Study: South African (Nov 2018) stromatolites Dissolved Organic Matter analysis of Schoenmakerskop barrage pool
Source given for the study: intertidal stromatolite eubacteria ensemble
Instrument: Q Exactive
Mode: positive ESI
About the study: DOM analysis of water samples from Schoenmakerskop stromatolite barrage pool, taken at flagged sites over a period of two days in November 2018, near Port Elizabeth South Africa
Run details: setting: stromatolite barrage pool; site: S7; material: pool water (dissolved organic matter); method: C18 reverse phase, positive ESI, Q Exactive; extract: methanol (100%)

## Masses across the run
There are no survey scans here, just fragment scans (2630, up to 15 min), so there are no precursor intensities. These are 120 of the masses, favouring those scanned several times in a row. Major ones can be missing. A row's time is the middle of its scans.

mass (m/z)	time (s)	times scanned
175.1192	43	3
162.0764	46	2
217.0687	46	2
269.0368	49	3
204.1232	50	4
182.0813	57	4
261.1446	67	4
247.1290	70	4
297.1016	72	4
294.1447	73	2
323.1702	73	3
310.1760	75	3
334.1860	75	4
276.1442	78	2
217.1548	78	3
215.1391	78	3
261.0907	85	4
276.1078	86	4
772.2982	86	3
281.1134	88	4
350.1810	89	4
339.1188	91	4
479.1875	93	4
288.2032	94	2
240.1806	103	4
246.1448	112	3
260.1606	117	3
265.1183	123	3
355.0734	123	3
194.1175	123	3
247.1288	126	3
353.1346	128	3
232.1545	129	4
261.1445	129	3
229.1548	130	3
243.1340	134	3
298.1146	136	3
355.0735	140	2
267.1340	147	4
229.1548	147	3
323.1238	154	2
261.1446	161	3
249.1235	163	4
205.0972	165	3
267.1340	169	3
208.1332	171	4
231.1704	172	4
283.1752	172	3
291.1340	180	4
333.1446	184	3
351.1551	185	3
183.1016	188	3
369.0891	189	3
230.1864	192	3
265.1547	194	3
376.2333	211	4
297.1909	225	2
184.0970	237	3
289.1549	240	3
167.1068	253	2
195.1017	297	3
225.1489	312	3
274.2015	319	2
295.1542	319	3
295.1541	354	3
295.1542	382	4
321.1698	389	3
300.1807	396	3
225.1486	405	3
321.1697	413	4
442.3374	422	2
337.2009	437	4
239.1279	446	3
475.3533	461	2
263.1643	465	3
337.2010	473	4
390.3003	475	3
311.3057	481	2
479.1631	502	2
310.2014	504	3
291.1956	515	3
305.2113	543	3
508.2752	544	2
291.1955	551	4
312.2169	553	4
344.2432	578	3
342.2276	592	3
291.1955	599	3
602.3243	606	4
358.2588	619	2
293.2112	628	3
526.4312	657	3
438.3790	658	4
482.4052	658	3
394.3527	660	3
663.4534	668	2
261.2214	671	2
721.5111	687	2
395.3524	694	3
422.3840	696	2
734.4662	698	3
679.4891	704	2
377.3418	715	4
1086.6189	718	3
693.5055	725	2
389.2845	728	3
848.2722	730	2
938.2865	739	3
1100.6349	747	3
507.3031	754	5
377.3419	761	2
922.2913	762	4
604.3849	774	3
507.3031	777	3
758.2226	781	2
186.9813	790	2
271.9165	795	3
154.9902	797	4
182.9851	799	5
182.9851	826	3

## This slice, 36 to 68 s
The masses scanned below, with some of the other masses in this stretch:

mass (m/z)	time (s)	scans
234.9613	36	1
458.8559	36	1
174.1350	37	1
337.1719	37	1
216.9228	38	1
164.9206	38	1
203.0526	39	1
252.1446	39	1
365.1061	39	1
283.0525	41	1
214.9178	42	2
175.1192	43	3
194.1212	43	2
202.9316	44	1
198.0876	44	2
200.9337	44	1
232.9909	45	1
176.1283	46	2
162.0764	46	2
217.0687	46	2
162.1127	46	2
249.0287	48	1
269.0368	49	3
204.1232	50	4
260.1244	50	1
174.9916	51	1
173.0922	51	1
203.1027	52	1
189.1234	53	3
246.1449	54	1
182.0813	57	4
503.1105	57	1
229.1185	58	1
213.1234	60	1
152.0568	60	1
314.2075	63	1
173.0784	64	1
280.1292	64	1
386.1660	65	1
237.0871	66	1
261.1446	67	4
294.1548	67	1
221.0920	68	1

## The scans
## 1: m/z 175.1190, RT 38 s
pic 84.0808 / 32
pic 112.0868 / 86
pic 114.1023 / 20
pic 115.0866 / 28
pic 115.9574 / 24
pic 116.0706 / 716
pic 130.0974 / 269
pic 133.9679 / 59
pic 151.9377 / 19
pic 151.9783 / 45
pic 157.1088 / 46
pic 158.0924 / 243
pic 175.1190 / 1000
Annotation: [M+H]+ of C6H14N4O2, probably Arginine, NC(N)=NCCCC(N)C(=O)O. Class: Carboxylic acids and derivatives.
Ranked candidates for C6H14N4O2 [M+H]+:
  Arginine, NC(N)=NCCCC(N)C(=O)O 0.88
  other 0.12
Annotated peaks:
  m/z 175.1190 precursor
  m/z 158.0924 C6H12N3O2+
  m/z 157.1088 C6H13N4O+
  m/z 130.0974 C5H12N3O+
  m/z 116.0706 C5H10NO2+
  m/z 112.0868 C5H10N3+
  m/z 84.0808 C5H10N+

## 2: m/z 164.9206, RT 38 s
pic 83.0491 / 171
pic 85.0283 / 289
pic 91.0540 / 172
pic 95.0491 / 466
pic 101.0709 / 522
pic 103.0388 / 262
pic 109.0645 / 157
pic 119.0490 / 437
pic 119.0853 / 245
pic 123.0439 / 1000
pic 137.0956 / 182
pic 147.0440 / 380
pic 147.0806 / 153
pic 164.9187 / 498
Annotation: Unassigned.

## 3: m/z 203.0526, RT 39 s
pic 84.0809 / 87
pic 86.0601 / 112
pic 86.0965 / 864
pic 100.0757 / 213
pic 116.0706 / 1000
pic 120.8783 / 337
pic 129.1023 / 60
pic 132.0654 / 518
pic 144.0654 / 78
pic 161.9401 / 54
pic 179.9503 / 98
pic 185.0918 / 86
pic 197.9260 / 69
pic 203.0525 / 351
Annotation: Unassigned.

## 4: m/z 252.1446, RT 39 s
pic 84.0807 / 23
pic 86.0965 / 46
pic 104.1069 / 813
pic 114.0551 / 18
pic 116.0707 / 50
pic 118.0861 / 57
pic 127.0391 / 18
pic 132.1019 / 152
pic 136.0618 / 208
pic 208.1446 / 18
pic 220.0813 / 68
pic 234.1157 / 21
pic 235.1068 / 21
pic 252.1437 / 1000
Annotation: Small ions: 136.0618 C5H6N5+, 132.1019 C6H14NO2+, 118.0861 C5H12NO2+, 116.0707 C5H10NO2+, 104.1069 C5H14NO+, 86.0965 C5H12N+. Commonly read as 136.0618 (protonated adenine), 104.1069 (choline), though other structures fit. Formula candidates: C10H22NO6+, score 0.32.

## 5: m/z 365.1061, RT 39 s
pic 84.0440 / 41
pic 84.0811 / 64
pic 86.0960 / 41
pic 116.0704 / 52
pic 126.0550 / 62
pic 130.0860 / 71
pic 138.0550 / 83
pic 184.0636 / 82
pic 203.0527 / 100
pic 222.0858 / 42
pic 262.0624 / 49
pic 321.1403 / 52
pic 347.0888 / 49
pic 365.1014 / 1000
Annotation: Neutral losses: C6H10O5 to 203.0527. Small ions: 138.0550 C7H8NO2+, 130.0860 C6H12NO2+, 126.0550 C6H8NO2+, 116.0704 C5H10NO2+, 86.0960 C5H12N+, 84.0811 C5H10N+, 84.0440 C4H6NO+. Commonly read as 86.0960 (leucine or isoleucine immonium), 84.0811 (lysine or pipecolate immonium), 84.0440 (glutamate or glutamine fragment), though other structures fit.

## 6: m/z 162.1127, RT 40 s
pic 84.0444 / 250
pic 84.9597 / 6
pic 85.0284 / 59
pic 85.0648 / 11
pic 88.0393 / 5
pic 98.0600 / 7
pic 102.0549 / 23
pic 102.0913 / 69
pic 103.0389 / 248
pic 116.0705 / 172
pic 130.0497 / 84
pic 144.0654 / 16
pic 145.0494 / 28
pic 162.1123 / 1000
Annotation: Ion formula C7H16NO3+; adduct and structure open.
Annotated peaks:
  m/z 162.1123 precursor
  m/z 116.0705 C5H10NO2+
  m/z 103.0389 C4H7O3+
  m/z 102.0913 C5H12NO+
  m/z 102.0549 C4H8NO2+
  m/z 85.0648 C5H9O+
  m/z 85.0284 C4H5O2+
  m/z 84.0444 C4H6NO+

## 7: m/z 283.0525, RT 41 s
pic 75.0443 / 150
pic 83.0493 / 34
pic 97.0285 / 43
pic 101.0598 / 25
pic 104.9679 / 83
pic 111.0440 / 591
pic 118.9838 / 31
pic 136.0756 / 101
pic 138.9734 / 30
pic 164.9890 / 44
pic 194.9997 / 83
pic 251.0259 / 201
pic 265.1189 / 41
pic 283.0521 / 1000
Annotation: Neutral losses: CH4O to 251.0259. Small ions: 97.0285 C5H5O2+, 83.0493 C5H7O+, 75.0443 C3H7O2+.

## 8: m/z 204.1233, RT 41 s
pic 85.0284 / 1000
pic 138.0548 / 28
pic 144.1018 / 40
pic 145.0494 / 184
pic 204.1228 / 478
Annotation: Ion formula C9H18NO4+; adduct and structure open.
Annotated peaks:
  m/z 204.1228 precursor
  m/z 145.0494 C6H9O4+
  m/z 85.0284 C4H5O2+

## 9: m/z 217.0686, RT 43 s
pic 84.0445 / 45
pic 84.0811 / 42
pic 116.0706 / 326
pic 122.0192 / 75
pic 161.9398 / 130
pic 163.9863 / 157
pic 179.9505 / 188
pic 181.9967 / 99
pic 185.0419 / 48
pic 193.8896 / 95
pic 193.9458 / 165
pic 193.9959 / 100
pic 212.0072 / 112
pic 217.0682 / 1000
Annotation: Likely inorganic or metal-containing ion. This scan alone may not settle the call.

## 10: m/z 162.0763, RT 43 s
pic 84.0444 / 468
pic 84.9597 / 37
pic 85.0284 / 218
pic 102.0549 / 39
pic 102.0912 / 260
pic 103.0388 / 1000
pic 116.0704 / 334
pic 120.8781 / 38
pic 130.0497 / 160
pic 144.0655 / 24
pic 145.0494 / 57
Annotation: [M+H]+ of C6H11NO4; best candidate, uncertain: Glutamic acid gamma methyl ester, COC(=O)CCC(N)C(=O)O.
Ranked candidates for C6H11NO4 [M+H]+:
  Glutamic acid gamma methyl ester, COC(=O)CCC(N)C(=O)O 0.66
  methyl glutamate, COC(=O)C(N)CCC(=O)O 0.03
  other 0.31
Annotated peaks:
  m/z 145.0494 C6H9O4+
  m/z 130.0497 C5H8NO3+
  m/z 116.0704 C5H10NO2+
  m/z 103.0388 C4H7O3+
  m/z 85.0284 C4H5O2+
  m/z 84.0444 C4H6NO+

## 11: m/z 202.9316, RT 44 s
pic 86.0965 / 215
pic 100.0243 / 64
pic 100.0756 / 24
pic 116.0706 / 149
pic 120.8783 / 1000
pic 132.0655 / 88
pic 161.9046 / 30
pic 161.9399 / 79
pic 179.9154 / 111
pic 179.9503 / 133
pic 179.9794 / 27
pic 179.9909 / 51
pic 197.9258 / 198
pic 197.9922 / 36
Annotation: Likely inorganic or metal-containing ion.

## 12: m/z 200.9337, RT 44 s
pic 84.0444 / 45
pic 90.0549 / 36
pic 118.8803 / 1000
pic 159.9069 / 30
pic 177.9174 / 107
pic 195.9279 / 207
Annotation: Likely inorganic or metal-containing ion.

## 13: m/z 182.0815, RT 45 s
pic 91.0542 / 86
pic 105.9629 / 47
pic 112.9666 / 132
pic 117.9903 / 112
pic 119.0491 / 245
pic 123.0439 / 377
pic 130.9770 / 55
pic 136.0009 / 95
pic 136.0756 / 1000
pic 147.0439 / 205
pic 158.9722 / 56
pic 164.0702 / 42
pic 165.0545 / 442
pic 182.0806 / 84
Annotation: Level 2: Tyrosine | C9H11NO3 | [M+H]+ | NC(Cc1ccc(O)cc1)C(=O)O.
Annotated peaks:
  m/z 182.0806 precursor
  m/z 165.0545 C9H9O3+
  m/z 147.0439 C9H7O2+
  m/z 136.0756 C8H10NO+
  m/z 123.0439 C7H7O2+
  m/z 119.0491 C8H7O+
  m/z 91.0542 C7H7+

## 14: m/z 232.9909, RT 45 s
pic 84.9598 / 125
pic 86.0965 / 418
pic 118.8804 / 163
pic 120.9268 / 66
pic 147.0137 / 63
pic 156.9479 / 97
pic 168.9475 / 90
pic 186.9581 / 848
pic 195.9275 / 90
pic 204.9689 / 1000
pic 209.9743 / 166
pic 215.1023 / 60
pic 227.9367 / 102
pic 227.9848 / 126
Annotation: Likely inorganic or metal-containing ion.

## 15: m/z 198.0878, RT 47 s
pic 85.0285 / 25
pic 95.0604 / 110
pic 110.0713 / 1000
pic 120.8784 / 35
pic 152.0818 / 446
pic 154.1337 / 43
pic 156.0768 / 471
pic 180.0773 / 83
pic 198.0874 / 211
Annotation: [M+H]+, C8H11N3O3, CC(=O)NC(Cc1cnc[nH]1)C(=O)O, N-Acetylhistidine [level 2].
Annotated peaks:
  m/z 198.0874 precursor
  m/z 180.0773 C8H10N3O2+
  m/z 156.0768 C6H10N3O2+
  m/z 152.0818 C7H10N3O+
  m/z 110.0713 C5H8N3+ histidine immonium
  m/z 95.0604 C5H7N2+

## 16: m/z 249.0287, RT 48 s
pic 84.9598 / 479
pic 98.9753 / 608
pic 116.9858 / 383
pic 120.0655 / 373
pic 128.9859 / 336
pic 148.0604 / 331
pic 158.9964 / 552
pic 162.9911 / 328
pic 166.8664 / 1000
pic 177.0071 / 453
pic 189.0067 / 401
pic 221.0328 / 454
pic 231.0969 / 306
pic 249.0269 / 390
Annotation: Probably not a sample metabolite as such: calcium adduct ion, CaC7H13O7+.

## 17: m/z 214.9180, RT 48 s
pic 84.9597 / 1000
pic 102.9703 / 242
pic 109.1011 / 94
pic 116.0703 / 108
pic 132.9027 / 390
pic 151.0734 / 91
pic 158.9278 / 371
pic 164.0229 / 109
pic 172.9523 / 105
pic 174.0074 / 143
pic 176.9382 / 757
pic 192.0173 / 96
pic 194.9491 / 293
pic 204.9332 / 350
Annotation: Likely inorganic or metal-containing ion. This scan alone may not settle the call.

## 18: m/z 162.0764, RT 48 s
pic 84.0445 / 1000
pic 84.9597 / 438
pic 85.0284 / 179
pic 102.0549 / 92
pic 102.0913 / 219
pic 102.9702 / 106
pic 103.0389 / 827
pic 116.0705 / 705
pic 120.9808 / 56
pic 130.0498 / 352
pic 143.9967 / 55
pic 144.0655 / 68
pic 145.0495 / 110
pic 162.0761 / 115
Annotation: Tentative: Glutamic acid gamma methyl ester (C6H11NO4, [M+H]+), COC(=O)CCC(N)C(=O)O, or a close isomer.
Annotated peaks:
  m/z 162.0761 precursor
  m/z 145.0495 C6H9O4+
  m/z 144.0655 C6H10NO3+
  m/z 130.0498 C5H8NO3+
  m/z 116.0705 C5H10NO2+
  m/z 103.0389 C4H7O3+
  m/z 102.0549 C4H8NO2+
  m/z 85.0284 C4H5O2+
  m/z 84.0445 C4H6NO+

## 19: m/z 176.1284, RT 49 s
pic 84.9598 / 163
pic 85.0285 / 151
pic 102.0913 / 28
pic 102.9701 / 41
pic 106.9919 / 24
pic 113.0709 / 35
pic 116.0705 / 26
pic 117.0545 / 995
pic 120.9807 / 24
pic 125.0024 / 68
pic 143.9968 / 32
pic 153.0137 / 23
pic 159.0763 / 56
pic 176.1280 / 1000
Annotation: Ion formula C8H18NO3+; adduct and structure open.
Annotated peaks:
  m/z 176.1280 precursor
  m/z 117.0545 C5H9O3+
  m/z 85.0285 C4H5O2+

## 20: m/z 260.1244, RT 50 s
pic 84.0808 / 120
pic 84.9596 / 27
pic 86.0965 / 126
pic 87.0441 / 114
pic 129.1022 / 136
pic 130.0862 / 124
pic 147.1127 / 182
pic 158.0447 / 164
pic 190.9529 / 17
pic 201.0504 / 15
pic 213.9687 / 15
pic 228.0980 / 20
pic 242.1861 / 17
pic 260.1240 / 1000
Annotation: Neutral losses: CH4O to 228.0980. Small ions: 158.0447 C6H8NO4+, 147.1127 C6H15N2O2+, 130.0862 C6H12NO2+, 129.1022 C6H13N2O+, 87.0441 C4H7O2+, 86.0965 C5H12N+, 84.0808 C5H10N+. Commonly read as 86.0965 (leucine or isoleucine immonium), 84.0808 (lysine or pipecolate immonium), though other structures fit.

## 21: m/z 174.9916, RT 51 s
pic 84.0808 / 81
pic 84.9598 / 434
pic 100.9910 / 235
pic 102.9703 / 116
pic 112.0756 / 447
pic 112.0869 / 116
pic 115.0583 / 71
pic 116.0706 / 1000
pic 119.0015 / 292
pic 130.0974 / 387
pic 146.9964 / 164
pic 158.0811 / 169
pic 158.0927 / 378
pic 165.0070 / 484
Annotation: Probably not a sample metabolite as such: calcium adduct ion, CaC4H7O5+. This scan alone may not settle the call.

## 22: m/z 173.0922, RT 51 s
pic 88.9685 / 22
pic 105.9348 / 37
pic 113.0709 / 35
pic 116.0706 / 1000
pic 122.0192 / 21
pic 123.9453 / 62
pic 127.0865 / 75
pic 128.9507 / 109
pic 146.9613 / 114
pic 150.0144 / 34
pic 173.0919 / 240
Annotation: [M+H]+ of C7H12N2O3; probably Glycyl-L-proline, NCC(=O)N1CCCC1C(=O)O or a near isomer.
Annotated peaks:
  m/z 173.0919 precursor
  m/z 127.0865 C6H11N2O+
  m/z 116.0706 C5H10NO2+

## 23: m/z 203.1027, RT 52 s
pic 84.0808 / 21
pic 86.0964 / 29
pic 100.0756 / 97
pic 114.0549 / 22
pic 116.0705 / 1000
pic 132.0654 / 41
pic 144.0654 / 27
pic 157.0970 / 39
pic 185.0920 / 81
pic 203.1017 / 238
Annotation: Tentatively Ser-Pro, NC(CO)C(=O)N1CCCC1C(=O)O or a related isomer (C8H14N2O4, [M+H]+).
Annotated peaks:
  m/z 203.1017 precursor
  m/z 185.0920 C8H13N2O3+
  m/z 132.0654 C5H10NO3+
  m/z 116.0705 C5H10NO2+
  m/z 100.0756 C5H10NO+

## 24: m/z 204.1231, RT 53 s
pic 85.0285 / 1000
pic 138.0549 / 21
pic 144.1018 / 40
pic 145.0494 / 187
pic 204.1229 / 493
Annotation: Ion formula C9H18NO4+; adduct and structure open.
Annotated peaks:
  m/z 204.1229 precursor
  m/z 145.0494 C6H9O4+
  m/z 144.1018 C7H14NO2+
  m/z 85.0285 C4H5O2+

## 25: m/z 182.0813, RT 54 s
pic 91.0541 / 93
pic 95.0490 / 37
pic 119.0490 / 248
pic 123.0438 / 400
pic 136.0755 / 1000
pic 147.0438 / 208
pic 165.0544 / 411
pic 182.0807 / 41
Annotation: Level 2: Tyrosine | C9H11NO3 | [M+H]+ | NC(Cc1ccc(O)cc1)C(=O)O.
Annotated peaks:
  m/z 182.0807 precursor
  m/z 165.0544 C9H9O3+
  m/z 147.0438 C9H7O2+
  m/z 136.0755 C8H10NO+
  m/z 123.0438 C7H7O2+
  m/z 119.0490 C8H7O+
  m/z 95.0490 C6H7O+
  m/z 91.0541 C7H7+

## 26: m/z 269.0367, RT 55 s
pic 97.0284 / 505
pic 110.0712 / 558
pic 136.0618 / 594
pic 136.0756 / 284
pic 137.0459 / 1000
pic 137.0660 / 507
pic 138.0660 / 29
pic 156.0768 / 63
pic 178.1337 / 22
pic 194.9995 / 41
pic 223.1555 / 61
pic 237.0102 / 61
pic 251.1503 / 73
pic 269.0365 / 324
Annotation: No annotation.

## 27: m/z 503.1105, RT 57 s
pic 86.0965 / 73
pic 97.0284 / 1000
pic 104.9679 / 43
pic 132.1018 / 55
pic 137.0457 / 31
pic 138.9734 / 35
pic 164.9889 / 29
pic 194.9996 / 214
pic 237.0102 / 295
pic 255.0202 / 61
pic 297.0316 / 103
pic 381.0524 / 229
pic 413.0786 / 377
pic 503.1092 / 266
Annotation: Small ions: 132.1018 C6H14NO2+, 97.0284 C5H5O2+, 86.0965 C5H12N+.

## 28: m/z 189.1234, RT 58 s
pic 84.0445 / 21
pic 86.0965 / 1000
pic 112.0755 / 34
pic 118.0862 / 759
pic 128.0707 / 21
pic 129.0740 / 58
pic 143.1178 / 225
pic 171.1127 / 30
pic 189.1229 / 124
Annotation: Likely formula C8H16N2O3 ([M+H]+, ion C8H17N2O3+).
Annotated peaks:
  m/z 189.1229 precursor
  m/z 143.1178 C7H15N2O+
  m/z 118.0862 C5H12NO2+
  m/z 86.0965 C5H12N+

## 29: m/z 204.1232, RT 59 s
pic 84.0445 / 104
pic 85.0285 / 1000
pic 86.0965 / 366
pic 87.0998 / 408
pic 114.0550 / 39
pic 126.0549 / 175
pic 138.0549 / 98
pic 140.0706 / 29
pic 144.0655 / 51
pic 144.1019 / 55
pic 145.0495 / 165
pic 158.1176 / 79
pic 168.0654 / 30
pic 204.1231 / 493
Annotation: [M]+ of C9H18NO4, probably Acetylcarnitine, CC(=O)OC(CC(=O)O)C[N+](C)(C)C.
Ranked candidates for C9H18NO4 [M]+:
  Acetylcarnitine, CC(=O)OC(CC(=O)O)C[N+](C)(C)C 0.87
  other 0.13
Annotated peaks:
  m/z 204.1231 precursor
  m/z 158.1176 C8H16NO2+
  m/z 145.0495 C6H9O4+
  m/z 144.1019 C7H14NO2+
  m/z 144.0655 C6H10NO3+
  m/z 138.0549 C7H8NO2+
  m/z 126.0549 C6H8NO2+
  m/z 86.0965 C5H12N+
  m/z 85.0285 C4H5O2+ acylcarnitine marker
  m/z 84.0445 C4H6NO+

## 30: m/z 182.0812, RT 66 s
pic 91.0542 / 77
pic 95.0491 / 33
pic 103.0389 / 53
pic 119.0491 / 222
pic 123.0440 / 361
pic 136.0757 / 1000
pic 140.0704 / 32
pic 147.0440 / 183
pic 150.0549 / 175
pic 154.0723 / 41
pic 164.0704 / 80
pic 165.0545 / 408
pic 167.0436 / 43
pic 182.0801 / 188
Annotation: [M+H]+, C9H11NO3, NC(Cc1ccc(O)cc1)C(=O)O, Tyrosine [level 2].
Annotated peaks:
  m/z 182.0801 precursor
  m/z 165.0545 C9H9O3+
  m/z 147.0440 C9H7O2+
  m/z 136.0757 C8H10NO+
  m/z 123.0440 C7H7O2+
  m/z 119.0491 C8H7O+
  m/z 95.0491 C6H7O+
  m/z 91.0542 C7H7+

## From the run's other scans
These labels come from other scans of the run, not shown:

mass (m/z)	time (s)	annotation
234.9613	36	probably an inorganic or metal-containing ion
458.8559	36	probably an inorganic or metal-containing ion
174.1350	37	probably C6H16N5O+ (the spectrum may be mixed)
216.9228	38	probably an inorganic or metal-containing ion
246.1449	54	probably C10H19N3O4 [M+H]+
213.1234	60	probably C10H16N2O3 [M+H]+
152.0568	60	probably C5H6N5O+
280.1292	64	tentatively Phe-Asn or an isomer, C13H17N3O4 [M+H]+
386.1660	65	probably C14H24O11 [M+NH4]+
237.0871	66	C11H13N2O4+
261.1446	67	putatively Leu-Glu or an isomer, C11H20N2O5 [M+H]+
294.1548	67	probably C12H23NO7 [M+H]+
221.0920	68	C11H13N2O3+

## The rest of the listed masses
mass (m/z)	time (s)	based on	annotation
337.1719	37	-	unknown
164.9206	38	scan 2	unknown
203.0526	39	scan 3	unknown
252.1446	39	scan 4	unknown
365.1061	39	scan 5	unknown
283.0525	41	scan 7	unknown
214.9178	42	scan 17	probably an inorganic or metal-containing ion
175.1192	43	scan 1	likely Arginine, C6H14N4O2 [M+H]+
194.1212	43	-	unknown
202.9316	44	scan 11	probably an inorganic or metal-containing ion
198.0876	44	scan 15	putatively N-Acetylhistidine, C8H11N3O3 [M+H]+
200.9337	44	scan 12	probably an inorganic or metal-containing ion
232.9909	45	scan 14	probably an inorganic or metal-containing ion
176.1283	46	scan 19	C8H18NO3+
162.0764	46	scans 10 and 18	tentatively Glutamic acid gamma methyl ester, C6H11NO4 [M+H]+
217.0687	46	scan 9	probably an inorganic or metal-containing ion
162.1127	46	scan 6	C7H16NO3+
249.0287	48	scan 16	probably a calcium adduct ion
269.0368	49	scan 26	unknown
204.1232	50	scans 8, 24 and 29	likely Acetylcarnitine, C9H18NO4 [M]+
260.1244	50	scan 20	unknown
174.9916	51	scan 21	probably a calcium adduct ion
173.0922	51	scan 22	likely Glycyl-L-proline or an isomer, C7H12N2O3 [M+H]+
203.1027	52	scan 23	tentatively Ser-Pro or an isomer, C8H14N2O4 [M+H]+
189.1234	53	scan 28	probably C8H16N2O3 [M+H]+
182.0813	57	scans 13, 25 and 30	putatively Tyrosine, C9H11NO3 [M+H]+
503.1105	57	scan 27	unknown
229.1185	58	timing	probably [M+H-NH3]+ of the molecule that gives 246.1449 (C10H19N3O4)
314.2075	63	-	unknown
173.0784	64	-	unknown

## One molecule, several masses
- At 54 s, 2 masses probably come from one molecule, C10H19N3O4: 246.1449 [M+H]+ and 229.1185 [M+H-NH3]+.